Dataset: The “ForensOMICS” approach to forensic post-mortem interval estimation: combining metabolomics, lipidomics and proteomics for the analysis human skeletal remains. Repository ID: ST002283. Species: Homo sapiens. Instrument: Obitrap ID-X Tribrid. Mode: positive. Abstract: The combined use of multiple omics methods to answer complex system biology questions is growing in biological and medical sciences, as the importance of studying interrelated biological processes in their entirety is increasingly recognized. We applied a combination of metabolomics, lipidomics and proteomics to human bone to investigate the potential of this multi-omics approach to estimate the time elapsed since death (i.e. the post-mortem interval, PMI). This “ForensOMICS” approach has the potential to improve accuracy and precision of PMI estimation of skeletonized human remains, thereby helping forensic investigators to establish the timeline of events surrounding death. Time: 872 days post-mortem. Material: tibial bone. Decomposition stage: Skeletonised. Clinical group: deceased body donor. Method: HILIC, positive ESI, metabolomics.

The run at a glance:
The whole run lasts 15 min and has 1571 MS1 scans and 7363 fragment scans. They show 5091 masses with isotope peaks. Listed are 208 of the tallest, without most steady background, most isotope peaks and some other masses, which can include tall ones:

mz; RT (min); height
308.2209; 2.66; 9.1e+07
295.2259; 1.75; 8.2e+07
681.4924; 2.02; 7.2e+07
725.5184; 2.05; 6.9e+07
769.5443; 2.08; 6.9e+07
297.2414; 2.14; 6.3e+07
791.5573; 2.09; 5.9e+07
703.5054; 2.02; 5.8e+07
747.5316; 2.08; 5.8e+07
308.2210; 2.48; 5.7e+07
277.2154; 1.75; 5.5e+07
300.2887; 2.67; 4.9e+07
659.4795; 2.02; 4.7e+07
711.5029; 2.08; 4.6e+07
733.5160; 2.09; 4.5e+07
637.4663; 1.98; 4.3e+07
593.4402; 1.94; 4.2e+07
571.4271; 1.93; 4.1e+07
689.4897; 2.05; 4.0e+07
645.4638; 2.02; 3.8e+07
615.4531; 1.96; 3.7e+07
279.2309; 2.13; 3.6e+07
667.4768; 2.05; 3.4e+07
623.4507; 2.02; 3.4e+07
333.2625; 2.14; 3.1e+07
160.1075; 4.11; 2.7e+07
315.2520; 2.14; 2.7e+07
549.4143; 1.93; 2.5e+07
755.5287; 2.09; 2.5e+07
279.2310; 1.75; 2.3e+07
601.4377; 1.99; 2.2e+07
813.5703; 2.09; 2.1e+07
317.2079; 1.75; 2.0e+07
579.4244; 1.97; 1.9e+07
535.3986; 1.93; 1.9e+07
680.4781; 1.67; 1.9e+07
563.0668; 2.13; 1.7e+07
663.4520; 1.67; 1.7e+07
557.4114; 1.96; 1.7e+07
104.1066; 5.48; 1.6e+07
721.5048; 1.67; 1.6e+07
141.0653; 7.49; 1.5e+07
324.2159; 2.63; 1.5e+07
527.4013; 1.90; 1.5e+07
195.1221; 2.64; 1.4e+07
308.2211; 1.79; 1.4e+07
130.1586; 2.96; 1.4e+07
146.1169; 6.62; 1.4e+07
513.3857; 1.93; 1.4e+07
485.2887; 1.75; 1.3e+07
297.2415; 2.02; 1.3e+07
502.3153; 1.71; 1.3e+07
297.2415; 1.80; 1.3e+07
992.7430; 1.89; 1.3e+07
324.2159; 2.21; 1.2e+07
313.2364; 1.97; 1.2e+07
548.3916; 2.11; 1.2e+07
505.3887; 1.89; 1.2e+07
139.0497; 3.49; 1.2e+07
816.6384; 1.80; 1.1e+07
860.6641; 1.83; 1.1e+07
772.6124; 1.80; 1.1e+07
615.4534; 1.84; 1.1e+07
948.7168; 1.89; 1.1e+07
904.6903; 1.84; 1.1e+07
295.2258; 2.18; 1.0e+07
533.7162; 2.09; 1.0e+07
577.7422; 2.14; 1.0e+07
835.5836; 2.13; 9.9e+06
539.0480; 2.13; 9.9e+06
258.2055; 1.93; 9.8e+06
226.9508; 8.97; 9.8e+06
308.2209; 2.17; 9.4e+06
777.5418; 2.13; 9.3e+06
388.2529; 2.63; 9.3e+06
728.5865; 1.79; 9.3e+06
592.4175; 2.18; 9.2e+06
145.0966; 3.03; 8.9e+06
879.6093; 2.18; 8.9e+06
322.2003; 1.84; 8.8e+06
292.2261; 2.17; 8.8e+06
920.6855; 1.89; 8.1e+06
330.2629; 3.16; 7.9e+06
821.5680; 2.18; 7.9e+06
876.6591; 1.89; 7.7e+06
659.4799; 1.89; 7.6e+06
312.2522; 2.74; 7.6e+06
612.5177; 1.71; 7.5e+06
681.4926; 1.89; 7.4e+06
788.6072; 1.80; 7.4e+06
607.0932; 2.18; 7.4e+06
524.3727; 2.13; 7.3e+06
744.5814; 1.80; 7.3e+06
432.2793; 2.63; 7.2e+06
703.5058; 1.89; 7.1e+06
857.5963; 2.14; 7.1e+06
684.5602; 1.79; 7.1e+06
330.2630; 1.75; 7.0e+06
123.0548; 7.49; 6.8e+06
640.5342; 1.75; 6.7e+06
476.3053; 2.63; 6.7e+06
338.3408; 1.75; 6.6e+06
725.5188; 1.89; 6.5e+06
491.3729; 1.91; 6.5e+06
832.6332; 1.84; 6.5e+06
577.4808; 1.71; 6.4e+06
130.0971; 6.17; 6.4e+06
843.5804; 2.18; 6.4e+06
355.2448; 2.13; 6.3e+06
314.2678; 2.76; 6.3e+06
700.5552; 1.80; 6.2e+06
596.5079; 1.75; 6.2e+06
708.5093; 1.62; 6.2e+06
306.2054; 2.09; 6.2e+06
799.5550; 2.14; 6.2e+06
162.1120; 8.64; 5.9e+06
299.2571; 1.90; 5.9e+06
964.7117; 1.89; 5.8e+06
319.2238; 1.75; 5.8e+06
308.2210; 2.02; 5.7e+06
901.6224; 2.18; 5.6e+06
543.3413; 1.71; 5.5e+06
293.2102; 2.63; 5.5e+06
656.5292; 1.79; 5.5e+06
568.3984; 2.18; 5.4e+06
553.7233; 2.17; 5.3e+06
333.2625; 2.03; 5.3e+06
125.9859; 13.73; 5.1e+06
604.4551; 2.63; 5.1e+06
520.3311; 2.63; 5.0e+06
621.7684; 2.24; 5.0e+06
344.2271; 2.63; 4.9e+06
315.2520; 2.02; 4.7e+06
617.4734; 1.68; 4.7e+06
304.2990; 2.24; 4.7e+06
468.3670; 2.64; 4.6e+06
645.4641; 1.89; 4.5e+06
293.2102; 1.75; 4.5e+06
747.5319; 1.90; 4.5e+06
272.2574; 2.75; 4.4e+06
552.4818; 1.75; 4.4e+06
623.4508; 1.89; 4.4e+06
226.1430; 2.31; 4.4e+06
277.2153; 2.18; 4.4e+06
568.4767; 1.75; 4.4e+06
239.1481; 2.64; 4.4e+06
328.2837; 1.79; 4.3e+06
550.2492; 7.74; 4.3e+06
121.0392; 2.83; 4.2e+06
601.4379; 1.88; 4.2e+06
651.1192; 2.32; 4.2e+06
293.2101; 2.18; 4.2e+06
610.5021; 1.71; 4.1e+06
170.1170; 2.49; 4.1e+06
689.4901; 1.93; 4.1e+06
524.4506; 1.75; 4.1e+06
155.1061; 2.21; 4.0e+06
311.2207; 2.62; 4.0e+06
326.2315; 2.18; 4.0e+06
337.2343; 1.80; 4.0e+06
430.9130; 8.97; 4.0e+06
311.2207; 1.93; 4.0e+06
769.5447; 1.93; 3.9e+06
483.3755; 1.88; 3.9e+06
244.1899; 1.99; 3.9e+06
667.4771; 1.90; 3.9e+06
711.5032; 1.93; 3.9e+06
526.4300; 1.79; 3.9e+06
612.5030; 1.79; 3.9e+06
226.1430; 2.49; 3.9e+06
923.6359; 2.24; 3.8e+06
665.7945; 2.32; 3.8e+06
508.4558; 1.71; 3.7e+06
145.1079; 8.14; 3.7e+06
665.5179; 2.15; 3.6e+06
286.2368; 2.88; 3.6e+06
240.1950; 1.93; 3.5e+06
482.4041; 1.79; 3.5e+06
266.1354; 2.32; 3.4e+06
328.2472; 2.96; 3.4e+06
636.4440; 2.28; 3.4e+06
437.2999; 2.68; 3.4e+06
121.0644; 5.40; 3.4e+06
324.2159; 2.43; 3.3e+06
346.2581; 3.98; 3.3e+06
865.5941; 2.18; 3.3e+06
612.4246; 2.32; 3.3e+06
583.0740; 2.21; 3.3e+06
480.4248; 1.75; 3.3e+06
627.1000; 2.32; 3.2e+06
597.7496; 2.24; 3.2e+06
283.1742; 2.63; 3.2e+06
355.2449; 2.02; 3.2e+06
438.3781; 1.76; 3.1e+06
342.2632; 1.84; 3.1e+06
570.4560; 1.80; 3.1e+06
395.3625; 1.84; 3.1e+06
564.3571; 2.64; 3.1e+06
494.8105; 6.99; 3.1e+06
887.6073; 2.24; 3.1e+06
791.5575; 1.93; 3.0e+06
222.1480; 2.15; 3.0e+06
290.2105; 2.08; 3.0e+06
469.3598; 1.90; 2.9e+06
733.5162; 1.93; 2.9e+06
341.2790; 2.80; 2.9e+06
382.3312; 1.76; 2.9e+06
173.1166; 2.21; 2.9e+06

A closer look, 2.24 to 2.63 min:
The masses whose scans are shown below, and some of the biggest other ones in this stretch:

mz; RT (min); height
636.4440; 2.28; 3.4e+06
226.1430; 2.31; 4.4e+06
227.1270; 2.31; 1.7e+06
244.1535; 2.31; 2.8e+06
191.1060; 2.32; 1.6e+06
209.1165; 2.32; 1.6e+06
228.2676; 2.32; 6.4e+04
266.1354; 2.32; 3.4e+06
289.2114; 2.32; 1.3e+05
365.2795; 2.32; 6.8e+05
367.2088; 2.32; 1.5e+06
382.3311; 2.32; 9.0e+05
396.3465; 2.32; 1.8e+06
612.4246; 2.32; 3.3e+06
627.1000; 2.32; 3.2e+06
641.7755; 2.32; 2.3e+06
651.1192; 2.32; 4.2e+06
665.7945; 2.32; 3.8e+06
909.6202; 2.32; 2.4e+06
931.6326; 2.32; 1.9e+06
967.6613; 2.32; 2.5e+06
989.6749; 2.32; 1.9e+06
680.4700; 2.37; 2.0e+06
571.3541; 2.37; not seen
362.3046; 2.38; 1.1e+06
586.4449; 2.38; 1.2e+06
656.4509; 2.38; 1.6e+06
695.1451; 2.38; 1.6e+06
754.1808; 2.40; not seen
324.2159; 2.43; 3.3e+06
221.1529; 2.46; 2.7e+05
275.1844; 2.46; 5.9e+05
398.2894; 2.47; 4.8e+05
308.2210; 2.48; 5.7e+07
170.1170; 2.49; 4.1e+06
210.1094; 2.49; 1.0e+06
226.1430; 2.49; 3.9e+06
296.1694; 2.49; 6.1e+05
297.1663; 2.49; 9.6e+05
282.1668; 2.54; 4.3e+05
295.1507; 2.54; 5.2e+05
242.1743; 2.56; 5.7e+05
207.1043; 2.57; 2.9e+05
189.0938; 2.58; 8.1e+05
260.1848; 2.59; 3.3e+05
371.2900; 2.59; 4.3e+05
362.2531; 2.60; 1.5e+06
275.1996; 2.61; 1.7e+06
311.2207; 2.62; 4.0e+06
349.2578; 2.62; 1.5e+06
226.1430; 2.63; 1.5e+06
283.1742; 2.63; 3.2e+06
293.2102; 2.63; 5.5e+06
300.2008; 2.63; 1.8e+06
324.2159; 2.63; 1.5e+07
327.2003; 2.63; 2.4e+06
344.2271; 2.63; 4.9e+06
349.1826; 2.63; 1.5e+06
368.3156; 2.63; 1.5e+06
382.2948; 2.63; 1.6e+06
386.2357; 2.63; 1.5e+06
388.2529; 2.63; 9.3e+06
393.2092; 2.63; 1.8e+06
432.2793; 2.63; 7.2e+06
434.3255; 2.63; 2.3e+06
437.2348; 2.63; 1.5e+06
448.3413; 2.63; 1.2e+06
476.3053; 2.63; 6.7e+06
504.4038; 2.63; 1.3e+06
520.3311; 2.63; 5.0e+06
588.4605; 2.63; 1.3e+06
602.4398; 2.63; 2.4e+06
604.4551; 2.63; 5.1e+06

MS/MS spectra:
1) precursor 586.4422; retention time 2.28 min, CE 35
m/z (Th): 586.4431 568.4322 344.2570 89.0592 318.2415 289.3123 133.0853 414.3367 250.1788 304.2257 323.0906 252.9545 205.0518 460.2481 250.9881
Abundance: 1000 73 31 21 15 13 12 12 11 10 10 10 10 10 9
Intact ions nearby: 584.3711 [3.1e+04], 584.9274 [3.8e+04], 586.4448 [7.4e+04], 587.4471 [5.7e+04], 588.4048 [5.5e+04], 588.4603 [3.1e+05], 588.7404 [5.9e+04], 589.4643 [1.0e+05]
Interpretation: Unknown.

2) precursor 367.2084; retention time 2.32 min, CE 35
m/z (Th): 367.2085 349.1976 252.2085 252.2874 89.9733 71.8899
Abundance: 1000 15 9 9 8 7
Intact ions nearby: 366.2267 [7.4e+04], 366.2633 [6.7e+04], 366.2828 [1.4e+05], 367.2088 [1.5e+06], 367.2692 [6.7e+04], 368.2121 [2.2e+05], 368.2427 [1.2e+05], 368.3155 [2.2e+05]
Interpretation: Ion formula probably C18H32NaO6+.

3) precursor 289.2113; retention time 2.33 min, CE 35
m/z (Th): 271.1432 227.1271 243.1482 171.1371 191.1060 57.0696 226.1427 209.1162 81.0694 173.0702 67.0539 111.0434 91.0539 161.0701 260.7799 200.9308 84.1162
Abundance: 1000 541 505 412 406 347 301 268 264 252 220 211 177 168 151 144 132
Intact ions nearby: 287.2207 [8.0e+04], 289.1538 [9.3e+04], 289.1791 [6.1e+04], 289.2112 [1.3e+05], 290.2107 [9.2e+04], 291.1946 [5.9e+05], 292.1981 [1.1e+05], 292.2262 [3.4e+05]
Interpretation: Ion formula probably C14H29N2O4+. Another ion of the same compound would help confirm this. Some main peaks are unassigned, so the spectrum may be mixed. The spectrum may be mixed.

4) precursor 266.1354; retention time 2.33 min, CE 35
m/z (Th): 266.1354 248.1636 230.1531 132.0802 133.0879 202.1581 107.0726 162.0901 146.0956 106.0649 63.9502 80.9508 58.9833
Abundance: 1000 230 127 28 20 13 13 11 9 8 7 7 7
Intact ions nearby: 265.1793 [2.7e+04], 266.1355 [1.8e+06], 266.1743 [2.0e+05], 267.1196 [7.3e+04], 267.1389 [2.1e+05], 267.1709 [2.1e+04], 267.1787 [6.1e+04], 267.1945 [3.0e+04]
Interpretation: Ion formula C12H21NNaO4+; adduct and structure open. Another ion of the same compound would help confirm this.

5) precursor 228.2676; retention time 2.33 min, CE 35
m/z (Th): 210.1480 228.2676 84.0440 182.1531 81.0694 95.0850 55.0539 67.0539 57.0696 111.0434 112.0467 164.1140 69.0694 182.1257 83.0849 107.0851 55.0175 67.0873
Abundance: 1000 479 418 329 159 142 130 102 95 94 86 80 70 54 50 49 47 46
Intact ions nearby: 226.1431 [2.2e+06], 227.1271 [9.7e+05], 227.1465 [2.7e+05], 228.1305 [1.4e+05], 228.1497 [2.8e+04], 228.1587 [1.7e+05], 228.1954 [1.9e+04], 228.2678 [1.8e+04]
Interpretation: Ion formula probably C15H34N+. Some main peaks are unassigned, so the spectrum may be mixed. The spectrum may be mixed.

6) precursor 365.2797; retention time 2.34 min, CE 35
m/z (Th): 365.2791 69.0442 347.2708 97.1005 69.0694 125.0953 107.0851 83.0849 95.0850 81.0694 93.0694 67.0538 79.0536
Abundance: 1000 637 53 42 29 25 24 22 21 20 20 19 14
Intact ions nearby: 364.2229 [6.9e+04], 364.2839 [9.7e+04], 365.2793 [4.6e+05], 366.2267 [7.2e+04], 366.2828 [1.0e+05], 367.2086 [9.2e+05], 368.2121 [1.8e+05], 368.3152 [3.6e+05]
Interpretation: Ion C21H37N2O3+, likely [M+H]+ of C21H36N2O3; structure open. Confidence 0.81.
Assigned peaks: 69.0442 C3H5N2+; 69.0694 C5H9+; 97.1005 C7H13+; 365.2791 C21H37N2O3+ (precursor)

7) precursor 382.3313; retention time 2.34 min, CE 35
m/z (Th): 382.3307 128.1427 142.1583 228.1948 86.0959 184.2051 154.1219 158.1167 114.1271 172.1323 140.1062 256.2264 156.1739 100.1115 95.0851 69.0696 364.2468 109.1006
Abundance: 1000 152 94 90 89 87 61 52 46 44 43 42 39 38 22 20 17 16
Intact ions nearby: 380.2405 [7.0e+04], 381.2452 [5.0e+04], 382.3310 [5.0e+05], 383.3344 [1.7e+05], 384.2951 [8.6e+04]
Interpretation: Ion formula probably C23H44NO3+. This scan alone may not settle the call. Confidence 0.78.
Assigned peaks: 69.0696 C5H9+; 86.0959 C5H12N+; 95.0851 C7H11+; 100.1115 C6H14N+; 109.1006 C8H13+; 114.1271 C7H16N+; 128.1427 C8H18N+; 140.1062 C8H14NO+; 142.1583 C9H20N+; 154.1219 C9H16NO+; 156.1739 C10H22N+; 158.1167 C8H16NO2+; 172.1323 C9H18NO2+; 184.2051 C12H26N+; 228.1948 C13H26NO2+; 256.2264 C15H30NO2+; 382.3307 C23H44NO3+ (precursor)

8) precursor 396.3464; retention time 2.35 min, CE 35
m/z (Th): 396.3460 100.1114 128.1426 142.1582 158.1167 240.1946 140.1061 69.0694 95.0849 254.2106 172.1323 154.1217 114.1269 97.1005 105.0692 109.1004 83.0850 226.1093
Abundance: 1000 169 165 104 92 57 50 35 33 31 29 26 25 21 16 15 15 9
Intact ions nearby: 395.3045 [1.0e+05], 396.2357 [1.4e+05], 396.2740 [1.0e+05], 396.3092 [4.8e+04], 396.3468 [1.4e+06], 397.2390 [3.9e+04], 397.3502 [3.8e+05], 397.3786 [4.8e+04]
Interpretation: Ion C24H46NO3+, likely [M+H]+ of C24H45NO3; structure open. This scan alone may not settle the call. Confidence 0.80.
Possible structures for C24H45NO3 [M+H]+ (probability): 0.19 4-[(hexadecanoylamino)methyl]cyclohexane-1-carboxylic acid, CCCCCCCCCCCCCCCC(=O)NCC1CCC(C(=O)O)CC1; 0.81 not listed
Assigned peaks: 69.0694 C5H9+; 83.0850 C6H11+; 95.0849 C7H11+; 97.1005 C7H13+; 100.1114 C6H14N+; 105.0692 C8H9+; 109.1004 C8H13+; 114.1269 C7H16N+; 128.1426 C8H18N+; 140.1061 C8H14NO+; 142.1582 C9H20N+; 154.1217 C9H16NO+; 158.1167 C8H16NO2+; 172.1323 C9H18NO2+; 240.1946 C14H26NO2+; 254.2106 C15H28NO2+; 396.3460 C24H46NO3+ (precursor)

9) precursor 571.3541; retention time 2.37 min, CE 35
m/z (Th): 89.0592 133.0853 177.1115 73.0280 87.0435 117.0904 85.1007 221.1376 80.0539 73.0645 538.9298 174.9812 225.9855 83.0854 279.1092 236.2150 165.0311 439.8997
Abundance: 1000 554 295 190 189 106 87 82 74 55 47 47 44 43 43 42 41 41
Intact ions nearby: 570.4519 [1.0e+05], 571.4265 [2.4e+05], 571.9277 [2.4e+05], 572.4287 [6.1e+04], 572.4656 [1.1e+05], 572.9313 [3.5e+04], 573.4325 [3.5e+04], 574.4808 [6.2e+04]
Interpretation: No confident match or formula.

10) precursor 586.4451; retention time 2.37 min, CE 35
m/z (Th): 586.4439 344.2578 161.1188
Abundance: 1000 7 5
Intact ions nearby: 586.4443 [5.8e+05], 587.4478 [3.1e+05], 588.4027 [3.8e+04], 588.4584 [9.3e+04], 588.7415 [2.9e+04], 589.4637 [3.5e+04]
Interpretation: Ion formula probably C36H60NO5+. This scan alone may not settle the call. Confidence 0.71.
Assigned peaks: 161.1188 C11H15N+•; 344.2578 C22H34NO2+; 586.4439 C36H60NO5+ (precursor)

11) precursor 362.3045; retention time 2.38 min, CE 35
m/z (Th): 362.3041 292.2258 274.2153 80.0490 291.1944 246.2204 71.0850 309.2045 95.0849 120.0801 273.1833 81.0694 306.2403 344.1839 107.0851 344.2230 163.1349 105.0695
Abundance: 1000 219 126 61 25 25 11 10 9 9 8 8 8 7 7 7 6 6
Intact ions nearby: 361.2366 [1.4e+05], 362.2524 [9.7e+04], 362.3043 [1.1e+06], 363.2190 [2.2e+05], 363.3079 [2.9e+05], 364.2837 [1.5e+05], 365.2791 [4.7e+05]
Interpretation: Candidate ion formulas, none certain: C23H40NO2+, score 0.87. The first would be C23H39NO2 as [M+H]+. Assuming C23H40NO2+: fragment formulas: 292.2258 C18H30NO2+, 274.2153 C18H28NO+, 246.2204 C17H28N+, 120.0801 C8H10N+, 95.0849 C7H11+, 80.0490 C5H6N+, 71.0850 C5H11+.

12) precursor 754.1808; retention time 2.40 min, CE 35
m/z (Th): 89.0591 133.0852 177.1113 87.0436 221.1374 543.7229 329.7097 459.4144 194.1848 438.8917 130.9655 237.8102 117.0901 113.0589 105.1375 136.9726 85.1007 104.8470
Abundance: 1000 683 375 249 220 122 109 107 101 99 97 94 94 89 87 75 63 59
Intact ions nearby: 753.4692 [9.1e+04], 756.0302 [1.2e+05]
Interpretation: Candidate ion formulas, none certain: C32H36NO20+, score 0.35.

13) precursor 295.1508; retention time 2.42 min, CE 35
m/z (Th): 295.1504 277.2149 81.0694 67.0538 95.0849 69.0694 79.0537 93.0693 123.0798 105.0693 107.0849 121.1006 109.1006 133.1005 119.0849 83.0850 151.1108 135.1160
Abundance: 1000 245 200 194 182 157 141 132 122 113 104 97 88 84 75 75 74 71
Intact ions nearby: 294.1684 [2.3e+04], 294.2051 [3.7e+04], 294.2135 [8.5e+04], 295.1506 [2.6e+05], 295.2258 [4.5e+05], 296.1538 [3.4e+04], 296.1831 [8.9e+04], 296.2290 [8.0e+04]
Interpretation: Ion formula probably C14H24NaO5+. Confidence 0.52. The spectrum may be mixed.
Assigned peaks: 67.0538 C5H7+; 69.0694 C5H9+; 79.0537 C6H7+; 81.0694 C6H9+; 83.0850 C6H11+; 93.0693 C7H9+; 95.0849 C7H11+; 105.0693 C8H9+; 107.0849 C8H11+; 109.1006 C8H13+; 119.0849 C9H11+; 121.1006 C9H13+; 123.0798 C8H11O+; 133.1005 C10H13+; 135.1160 C10H15+; 151.1108 C10H15O+; 295.1504 C14H24NaO5+ (precursor)

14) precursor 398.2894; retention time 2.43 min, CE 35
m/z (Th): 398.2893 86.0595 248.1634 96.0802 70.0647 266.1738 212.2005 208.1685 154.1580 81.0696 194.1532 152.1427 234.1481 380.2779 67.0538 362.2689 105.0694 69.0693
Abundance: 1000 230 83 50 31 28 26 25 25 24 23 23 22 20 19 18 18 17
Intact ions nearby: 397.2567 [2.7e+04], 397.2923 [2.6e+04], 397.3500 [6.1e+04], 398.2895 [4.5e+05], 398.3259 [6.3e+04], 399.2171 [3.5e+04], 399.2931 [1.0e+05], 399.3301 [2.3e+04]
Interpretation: Ion formula probably C22H40NO5+. This scan alone may not settle the call. Confidence 0.75.
Assigned peaks: 67.0538 C5H7+; 69.0693 C5H9+; 70.0647 C4H8N+; 81.0696 C6H9+; 86.0595 C4H8NO+; 96.0802 C6H10N+; 105.0694 C8H9+; 152.1427 C10H18N+; 154.1580 C10H20N+; 194.1532 C12H20NO+; 208.1685 C13H22NO+; 212.2005 C13H26NO+; 266.1738 C15H24NO3+; 380.2779 C22H38NO4+; 398.2893 C22H40NO5+ (precursor)

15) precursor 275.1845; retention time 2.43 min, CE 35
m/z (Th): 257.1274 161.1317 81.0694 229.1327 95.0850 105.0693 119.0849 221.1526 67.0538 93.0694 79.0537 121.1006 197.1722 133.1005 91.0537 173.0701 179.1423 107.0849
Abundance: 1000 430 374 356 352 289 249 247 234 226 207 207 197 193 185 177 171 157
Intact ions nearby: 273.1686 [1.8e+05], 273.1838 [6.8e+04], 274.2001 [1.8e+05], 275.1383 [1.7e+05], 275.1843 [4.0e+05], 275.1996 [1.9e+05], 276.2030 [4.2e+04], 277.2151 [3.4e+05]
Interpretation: Ion C14H27O5+, likely [M+H]+ of C14H26O5; structure open. Confidence 0.92.
Assigned peaks: 67.0538 C5H7+; 79.0537 C6H7+; 81.0694 C6H9+; 91.0537 C7H7+; 93.0694 C7H9+; 95.0850 C7H11+; 105.0693 C8H9+; 107.0849 C8H11+; 119.0849 C9H11+; 121.1006 C9H13+; 133.1005 C10H13+; 161.1317 C12H17+; 179.1423 C12H19O+; 221.1526 C14H21O2+

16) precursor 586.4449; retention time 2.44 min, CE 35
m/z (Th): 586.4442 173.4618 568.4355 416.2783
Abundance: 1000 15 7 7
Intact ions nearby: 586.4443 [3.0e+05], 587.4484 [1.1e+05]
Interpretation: Ion formula probably C36H60NO5+. This scan alone may not settle the call.

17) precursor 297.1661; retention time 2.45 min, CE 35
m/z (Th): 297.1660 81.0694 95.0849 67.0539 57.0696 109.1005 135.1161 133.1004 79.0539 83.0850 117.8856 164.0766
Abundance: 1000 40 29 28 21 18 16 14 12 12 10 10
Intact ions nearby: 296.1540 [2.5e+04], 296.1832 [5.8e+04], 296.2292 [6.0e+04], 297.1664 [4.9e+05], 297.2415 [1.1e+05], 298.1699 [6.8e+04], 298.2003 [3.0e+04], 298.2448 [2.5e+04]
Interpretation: Comes out with scan 15, and together they fit one molecule, C14H26O5, as [M+H]+ there and [M+Na]+ here. So this ion is probably C14H26NaO5+.
Assigned peaks: 57.0696 C4H9+; 67.0539 C5H7+; 79.0539 C6H7+; 81.0694 C6H9+; 83.0850 C6H11+; 95.0849 C7H11+; 109.1005 C8H13+; 133.1004 C10H13+; 135.1161 C10H15+; 297.1660 C14H26NaO5+ (precursor)

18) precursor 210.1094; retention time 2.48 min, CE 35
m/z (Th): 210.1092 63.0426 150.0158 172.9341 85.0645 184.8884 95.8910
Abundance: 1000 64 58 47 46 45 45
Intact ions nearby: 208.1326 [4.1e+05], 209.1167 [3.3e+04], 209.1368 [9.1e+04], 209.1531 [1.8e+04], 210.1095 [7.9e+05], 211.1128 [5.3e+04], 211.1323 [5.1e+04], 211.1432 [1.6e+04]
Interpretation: Ion formula C9H17NNaO3+; adduct and structure open. Another ion of the same compound would help confirm this.

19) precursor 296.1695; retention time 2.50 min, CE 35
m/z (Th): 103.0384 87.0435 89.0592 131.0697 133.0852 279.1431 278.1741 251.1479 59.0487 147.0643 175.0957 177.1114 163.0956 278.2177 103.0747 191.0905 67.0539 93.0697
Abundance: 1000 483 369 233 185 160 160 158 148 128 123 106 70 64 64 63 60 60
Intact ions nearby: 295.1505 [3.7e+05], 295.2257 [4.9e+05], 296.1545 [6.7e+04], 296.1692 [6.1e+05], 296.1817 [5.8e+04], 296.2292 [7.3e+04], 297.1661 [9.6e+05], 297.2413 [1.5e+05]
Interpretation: Tentatively 1,4,7,10,13,16-hexaoxacyclooctadecan-2-one, O=C1COCCOCCOCCOCCOCCO1 (C12H22O7, [M+NH4]+). Confidence 0.64.
Possible structures for C12H22O7 [M+NH4]+ (probability): 0.64 1,4,7,10,13,16-hexaoxacyclooctadecan-2-one, O=C1COCCOCCOCCOCCOCCO1; 0.36 not listed
Assigned peaks: 59.0487 C3H7O+; 67.0539 C5H7+; 87.0435 C4H7O2+; 89.0592 C4H9O2+; 93.0697 C7H9+; 103.0384 C4H7O3+; 103.0747 C5H11O2+; 131.0697 C6H11O3+; 133.0852 C6H13O3+; 147.0643 C6H11O4+; 163.0956 C7H15O4+; 175.0957 C8H15O4+; 177.1114 C8H17O4+; 191.0905 C8H15O5+; 251.1479 C11H23O6+; 279.1431 C12H23O7+

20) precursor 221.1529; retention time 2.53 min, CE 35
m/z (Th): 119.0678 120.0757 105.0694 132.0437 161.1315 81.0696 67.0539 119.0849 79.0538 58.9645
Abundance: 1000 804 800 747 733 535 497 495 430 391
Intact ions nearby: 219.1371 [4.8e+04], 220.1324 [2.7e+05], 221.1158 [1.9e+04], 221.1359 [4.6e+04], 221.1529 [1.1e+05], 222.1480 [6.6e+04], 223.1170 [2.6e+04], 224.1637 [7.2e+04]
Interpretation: Ion formula probably C14H21O2+. Confidence 0.84.
Possible structures for C14H20O2 [M+H]+ (probability): 0.07 4-tetracyclo[6.2.1.13,6.02,7]dodecanyl acetate, CC(=O)OC1CC2CC1C1C3CCC(C3)C21; 0.04 (4-methyl-1-phenylpentan-2-yl) acetate, CC(=O)OC(Cc1ccccc1)CC(C)C; 0.03 (3-methyl-4-phenylpentyl) acetate, CC(=O)OCCC(C)C(C)c1ccccc1; 0.86 not listed
Assigned peaks: 67.0539 C5H7+; 79.0538 C6H7+; 81.0696 C6H9+; 105.0694 C8H9+; 119.0849 C9H11+; 161.1315 C12H17+

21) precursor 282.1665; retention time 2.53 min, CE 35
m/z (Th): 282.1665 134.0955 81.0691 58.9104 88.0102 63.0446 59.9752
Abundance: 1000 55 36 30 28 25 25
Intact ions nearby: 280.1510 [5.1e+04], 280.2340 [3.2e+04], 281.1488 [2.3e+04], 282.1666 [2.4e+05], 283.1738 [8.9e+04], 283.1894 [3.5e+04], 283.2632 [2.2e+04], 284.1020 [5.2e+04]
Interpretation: Ion C13H25NNaO4+, likely [M+Na]+ of C13H25NO4; structure open. Another ion of the same compound would help confirm this. Confidence 0.80.
Assigned peaks: 63.0446 C2H7O2+; 81.0691 C6H9+; 134.0955 C9H12N+; 282.1665 C13H25NNaO4+ (precursor)

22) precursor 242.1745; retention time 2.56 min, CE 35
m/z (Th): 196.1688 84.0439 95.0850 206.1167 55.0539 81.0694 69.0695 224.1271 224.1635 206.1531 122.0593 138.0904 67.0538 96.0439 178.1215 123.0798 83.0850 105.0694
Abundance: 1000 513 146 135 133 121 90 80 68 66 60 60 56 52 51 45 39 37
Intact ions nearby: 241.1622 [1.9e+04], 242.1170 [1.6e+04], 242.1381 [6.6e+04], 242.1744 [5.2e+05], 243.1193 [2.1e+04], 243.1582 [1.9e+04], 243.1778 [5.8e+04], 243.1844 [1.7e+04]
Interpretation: Ion formula C13H24NO3+; adduct and structure open. Confidence 0.99.
Assigned peaks: 55.0539 C4H7+; 67.0538 C5H7+; 69.0695 C5H9+; 81.0694 C6H9+; 84.0439 C4H6NO+; 95.0850 C7H11+; 96.0439 C5H6NO+; 122.0593 C7H8NO+; 123.0798 C8H11O+; 138.0904 C8H12NO+; 178.1215 C11H16NO+; 196.1688 C12H22NO+; 206.1531 C13H20NO+; 224.1635 C13H22NO2+

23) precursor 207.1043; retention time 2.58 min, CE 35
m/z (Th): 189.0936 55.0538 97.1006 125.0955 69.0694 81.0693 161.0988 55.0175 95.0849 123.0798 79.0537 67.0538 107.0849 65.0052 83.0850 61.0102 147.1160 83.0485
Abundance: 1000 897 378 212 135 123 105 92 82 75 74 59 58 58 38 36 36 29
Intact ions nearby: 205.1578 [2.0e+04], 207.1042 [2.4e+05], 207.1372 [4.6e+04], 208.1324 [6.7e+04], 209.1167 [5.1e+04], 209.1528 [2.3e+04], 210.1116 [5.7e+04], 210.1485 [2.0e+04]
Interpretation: Ion C9H19O3S+, likely [M+H]+ of C9H18O3S; structure open. Confidence 0.99.
Possible structures for C9H18O3S [M+H]+ (probability): 0.19 C[S+]([O-])CCCCCCCC(=O)O (in silico); 0.81 not listed
Assigned peaks: 55.0175 C3H3O+; 55.0538 C4H7+; 65.0052 CH5OS+; 67.0538 C5H7+; 69.0694 C5H9+; 79.0537 C6H7+; 81.0693 C6H9+; 95.0849 C7H11+; 97.1006 C7H13+; 107.0849 C8H11+; 123.0798 C8H11O+; 125.0955 C8H13O+; 161.0988 C8H17OS+; 189.0936 C9H17O2S+

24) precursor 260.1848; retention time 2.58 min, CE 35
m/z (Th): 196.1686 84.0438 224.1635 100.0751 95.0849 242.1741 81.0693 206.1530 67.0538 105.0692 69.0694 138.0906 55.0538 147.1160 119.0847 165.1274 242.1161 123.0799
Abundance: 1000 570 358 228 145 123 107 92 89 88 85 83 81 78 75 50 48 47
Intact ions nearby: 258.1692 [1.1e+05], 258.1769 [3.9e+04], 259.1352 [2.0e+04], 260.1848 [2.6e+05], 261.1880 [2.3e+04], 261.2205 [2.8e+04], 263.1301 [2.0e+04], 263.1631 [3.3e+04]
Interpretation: Ion formula C13H26NO4+; adduct and structure open. Confidence 0.99.
Assigned peaks: 55.0538 C4H7+; 67.0538 C5H7+; 69.0694 C5H9+; 81.0693 C6H9+; 84.0438 C4H6NO+; 95.0849 C7H11+; 100.0751 C5H10NO+; 105.0692 C8H9+; 119.0847 C9H11+; 123.0799 C8H11O+; 138.0906 C8H12NO+; 147.1160 C11H15+; 165.1274 C11H17O+; 196.1686 C12H22NO+; 206.1530 C13H20NO+; 224.1635 C13H22NO2+; 242.1741 C13H24NO3+

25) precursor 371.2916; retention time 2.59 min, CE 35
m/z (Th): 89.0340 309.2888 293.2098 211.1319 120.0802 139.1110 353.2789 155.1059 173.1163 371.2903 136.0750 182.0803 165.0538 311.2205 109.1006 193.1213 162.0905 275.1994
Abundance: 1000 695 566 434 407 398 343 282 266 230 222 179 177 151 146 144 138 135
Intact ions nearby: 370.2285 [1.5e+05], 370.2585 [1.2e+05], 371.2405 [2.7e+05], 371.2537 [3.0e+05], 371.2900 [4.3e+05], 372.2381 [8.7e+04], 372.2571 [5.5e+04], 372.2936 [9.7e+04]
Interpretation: No confident match or formula. The spectrum may be mixed.

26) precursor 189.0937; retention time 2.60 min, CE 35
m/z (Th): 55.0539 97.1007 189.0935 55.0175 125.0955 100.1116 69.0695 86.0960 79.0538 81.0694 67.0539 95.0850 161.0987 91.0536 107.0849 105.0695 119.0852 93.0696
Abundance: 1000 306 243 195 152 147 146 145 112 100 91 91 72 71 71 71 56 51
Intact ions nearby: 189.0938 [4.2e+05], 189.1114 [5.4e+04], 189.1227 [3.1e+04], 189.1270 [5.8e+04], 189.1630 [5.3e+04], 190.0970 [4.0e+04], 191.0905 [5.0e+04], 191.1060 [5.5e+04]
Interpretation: Comes out with scan 23, and together they fit one molecule, C9H18O3S, as [M+H]+ there and [M+H-H2O]+ here. That would make the ion C9H17O2S+.
Assigned peaks: 55.0175 C3H3O+; 55.0539 C4H7+; 67.0539 C5H7+; 69.0695 C5H9+; 79.0538 C6H7+; 81.0694 C6H9+; 91.0536 C7H7+; 93.0696 C7H9+; 95.0850 C7H11+; 97.1007 C7H13+; 105.0695 C8H9+; 107.0849 C8H11+; 119.0852 C9H11+; 125.0955 C8H13O+; 161.0987 C8H17OS+; 189.0935 C9H17O2S+ (precursor)

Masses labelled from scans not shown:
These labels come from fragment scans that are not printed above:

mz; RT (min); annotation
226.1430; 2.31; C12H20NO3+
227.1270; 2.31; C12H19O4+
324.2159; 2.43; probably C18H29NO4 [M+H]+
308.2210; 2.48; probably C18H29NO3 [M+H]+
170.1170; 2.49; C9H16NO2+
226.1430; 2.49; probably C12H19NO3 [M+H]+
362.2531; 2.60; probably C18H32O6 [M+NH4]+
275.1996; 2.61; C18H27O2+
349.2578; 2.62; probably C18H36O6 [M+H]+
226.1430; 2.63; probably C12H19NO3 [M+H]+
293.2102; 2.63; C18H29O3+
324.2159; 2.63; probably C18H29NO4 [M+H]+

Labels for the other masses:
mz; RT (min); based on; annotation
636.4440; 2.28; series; likely a PEG-type polymer or detergent, in a series with steps of C2H4O
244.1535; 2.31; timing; probably [M+NH4]+ of the molecule that gives 227.1270 (C12H18O4)
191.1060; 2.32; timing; probably [M+H-2H2O]+ of the molecule that gives 227.1270 (C12H18O4)
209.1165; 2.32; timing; probably [M+H-H2O]+ of the molecule that gives 227.1270 (C12H18O4)
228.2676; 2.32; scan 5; tentatively C15H34N+ (the spectrum may be mixed)
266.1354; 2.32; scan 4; probably C12H21NNaO4+
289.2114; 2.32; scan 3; tentatively C14H29N2O4+ (the spectrum may be mixed)
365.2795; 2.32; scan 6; probably C21H36N2O3 [M+H]+
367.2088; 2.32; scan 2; tentatively C18H32NaO6+
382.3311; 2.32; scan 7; tentatively C23H44NO3+
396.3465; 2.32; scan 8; probably C24H45NO3 [M+H]+
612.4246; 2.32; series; likely a PEG-type polymer or detergent, in a series with steps of C2H4O
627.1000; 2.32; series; likely a PEG-type polymer or detergent, in a series with steps of C2H4O
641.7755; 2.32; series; likely a PEG-type polymer or detergent, in a series with steps of C2H4O
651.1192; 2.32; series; likely a PEG-type polymer or detergent, in a series with steps of C2H4O
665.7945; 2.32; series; likely a PEG-type polymer or detergent, in a series with steps of C2H4O
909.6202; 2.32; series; likely a PEG-type polymer or detergent, in a series with steps of C2H4O
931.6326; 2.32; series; likely a PEG-type polymer or detergent, in a series with steps of C2H4O
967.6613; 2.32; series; likely a PEG-type polymer or detergent, in a series with steps of C2H4O
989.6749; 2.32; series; likely a PEG-type polymer or detergent, in a series with steps of C2H4O
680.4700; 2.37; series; likely a PEG-type polymer or detergent, in a series with steps of C2H4O
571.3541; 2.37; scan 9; unassigned
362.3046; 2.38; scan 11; unassigned
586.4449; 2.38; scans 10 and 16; tentatively C36H60NO5+
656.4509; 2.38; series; likely a PEG-type polymer or detergent, in a series with steps of C2H4O
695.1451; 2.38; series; likely a PEG-type polymer or detergent, in a series with steps of C2H4O
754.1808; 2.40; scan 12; unassigned
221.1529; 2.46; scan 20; tentatively C14H21O2+
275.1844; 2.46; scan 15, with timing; probably [M+H]+ of the molecule that gives 297.1663 (C14H26O5)
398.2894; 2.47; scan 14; tentatively C22H40NO5+
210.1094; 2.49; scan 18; probably C9H17NNaO3+
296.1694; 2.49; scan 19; tentatively 1,4,7,10,13,16-hexaoxacyclooctadecan-2-one, C12H22O7 [M+NH4]+, usually a lab contaminant
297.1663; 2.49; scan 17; probably C14H26O5 [M+Na]+
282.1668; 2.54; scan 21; probably C13H25NO4 [M+Na]+
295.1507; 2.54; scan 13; tentatively C14H24NaO5+ (the spectrum may be mixed)
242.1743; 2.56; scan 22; C13H24NO3+, in a PEG-type series, so probably a contaminant
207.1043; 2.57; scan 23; probably C9H18O3S [M+H]+
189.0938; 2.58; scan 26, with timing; probably [M+H-H2O]+ of the molecule that gives 207.1043 (C9H18O3S)
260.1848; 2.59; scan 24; C13H26NO4+
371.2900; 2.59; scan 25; unassigned
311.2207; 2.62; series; likely a PEG-type polymer or detergent, in a series with steps of C2H4O
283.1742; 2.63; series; likely a PEG-type polymer or detergent, in a series with steps of C2H4O
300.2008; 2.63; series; likely a PEG-type polymer or detergent, in a series with steps of C2H4O
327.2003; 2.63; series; likely a PEG-type polymer or detergent, in a series with steps of C2H4O
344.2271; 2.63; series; likely a PEG-type polymer or detergent, in a series with steps of C2H4O
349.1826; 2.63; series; likely a PEG-type polymer or detergent, in a series with steps of C2H4O
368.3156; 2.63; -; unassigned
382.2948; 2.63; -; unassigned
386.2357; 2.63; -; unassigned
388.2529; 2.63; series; likely a PEG-type polymer or detergent, in a series with steps of C2H4O
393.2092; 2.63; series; likely a PEG-type polymer or detergent, in a series with steps of C2H4O
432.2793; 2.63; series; likely a PEG-type polymer or detergent, in a series with steps of C2H4O
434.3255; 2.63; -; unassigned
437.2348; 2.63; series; likely a PEG-type polymer or detergent, in a series with steps of C2H4O
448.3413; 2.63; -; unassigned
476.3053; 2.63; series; likely a PEG-type polymer or detergent, in a series with steps of C2H4O
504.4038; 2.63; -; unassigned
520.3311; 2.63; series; likely a PEG-type polymer or detergent, in a series with steps of C2H4O
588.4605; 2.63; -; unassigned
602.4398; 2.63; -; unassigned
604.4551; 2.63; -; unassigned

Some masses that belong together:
- At 2.31 min, 4 masses probably come from one molecule, C12H18O4: 227.1270 [M+H]+, 244.1535 [M+NH4]+, 209.1165 [M+H-H2O]+ and 191.1060 [M+H-2H2O]+.
- At 2.49 min, 2 masses probably come from one molecule, C14H26O5: 297.1663 [M+Na]+ and 275.1844 [M+H]+.
- At 2.57 min, 2 masses probably come from one molecule, C9H18O3S: 207.1043 [M+H]+ and 189.0938 [M+H-H2O]+.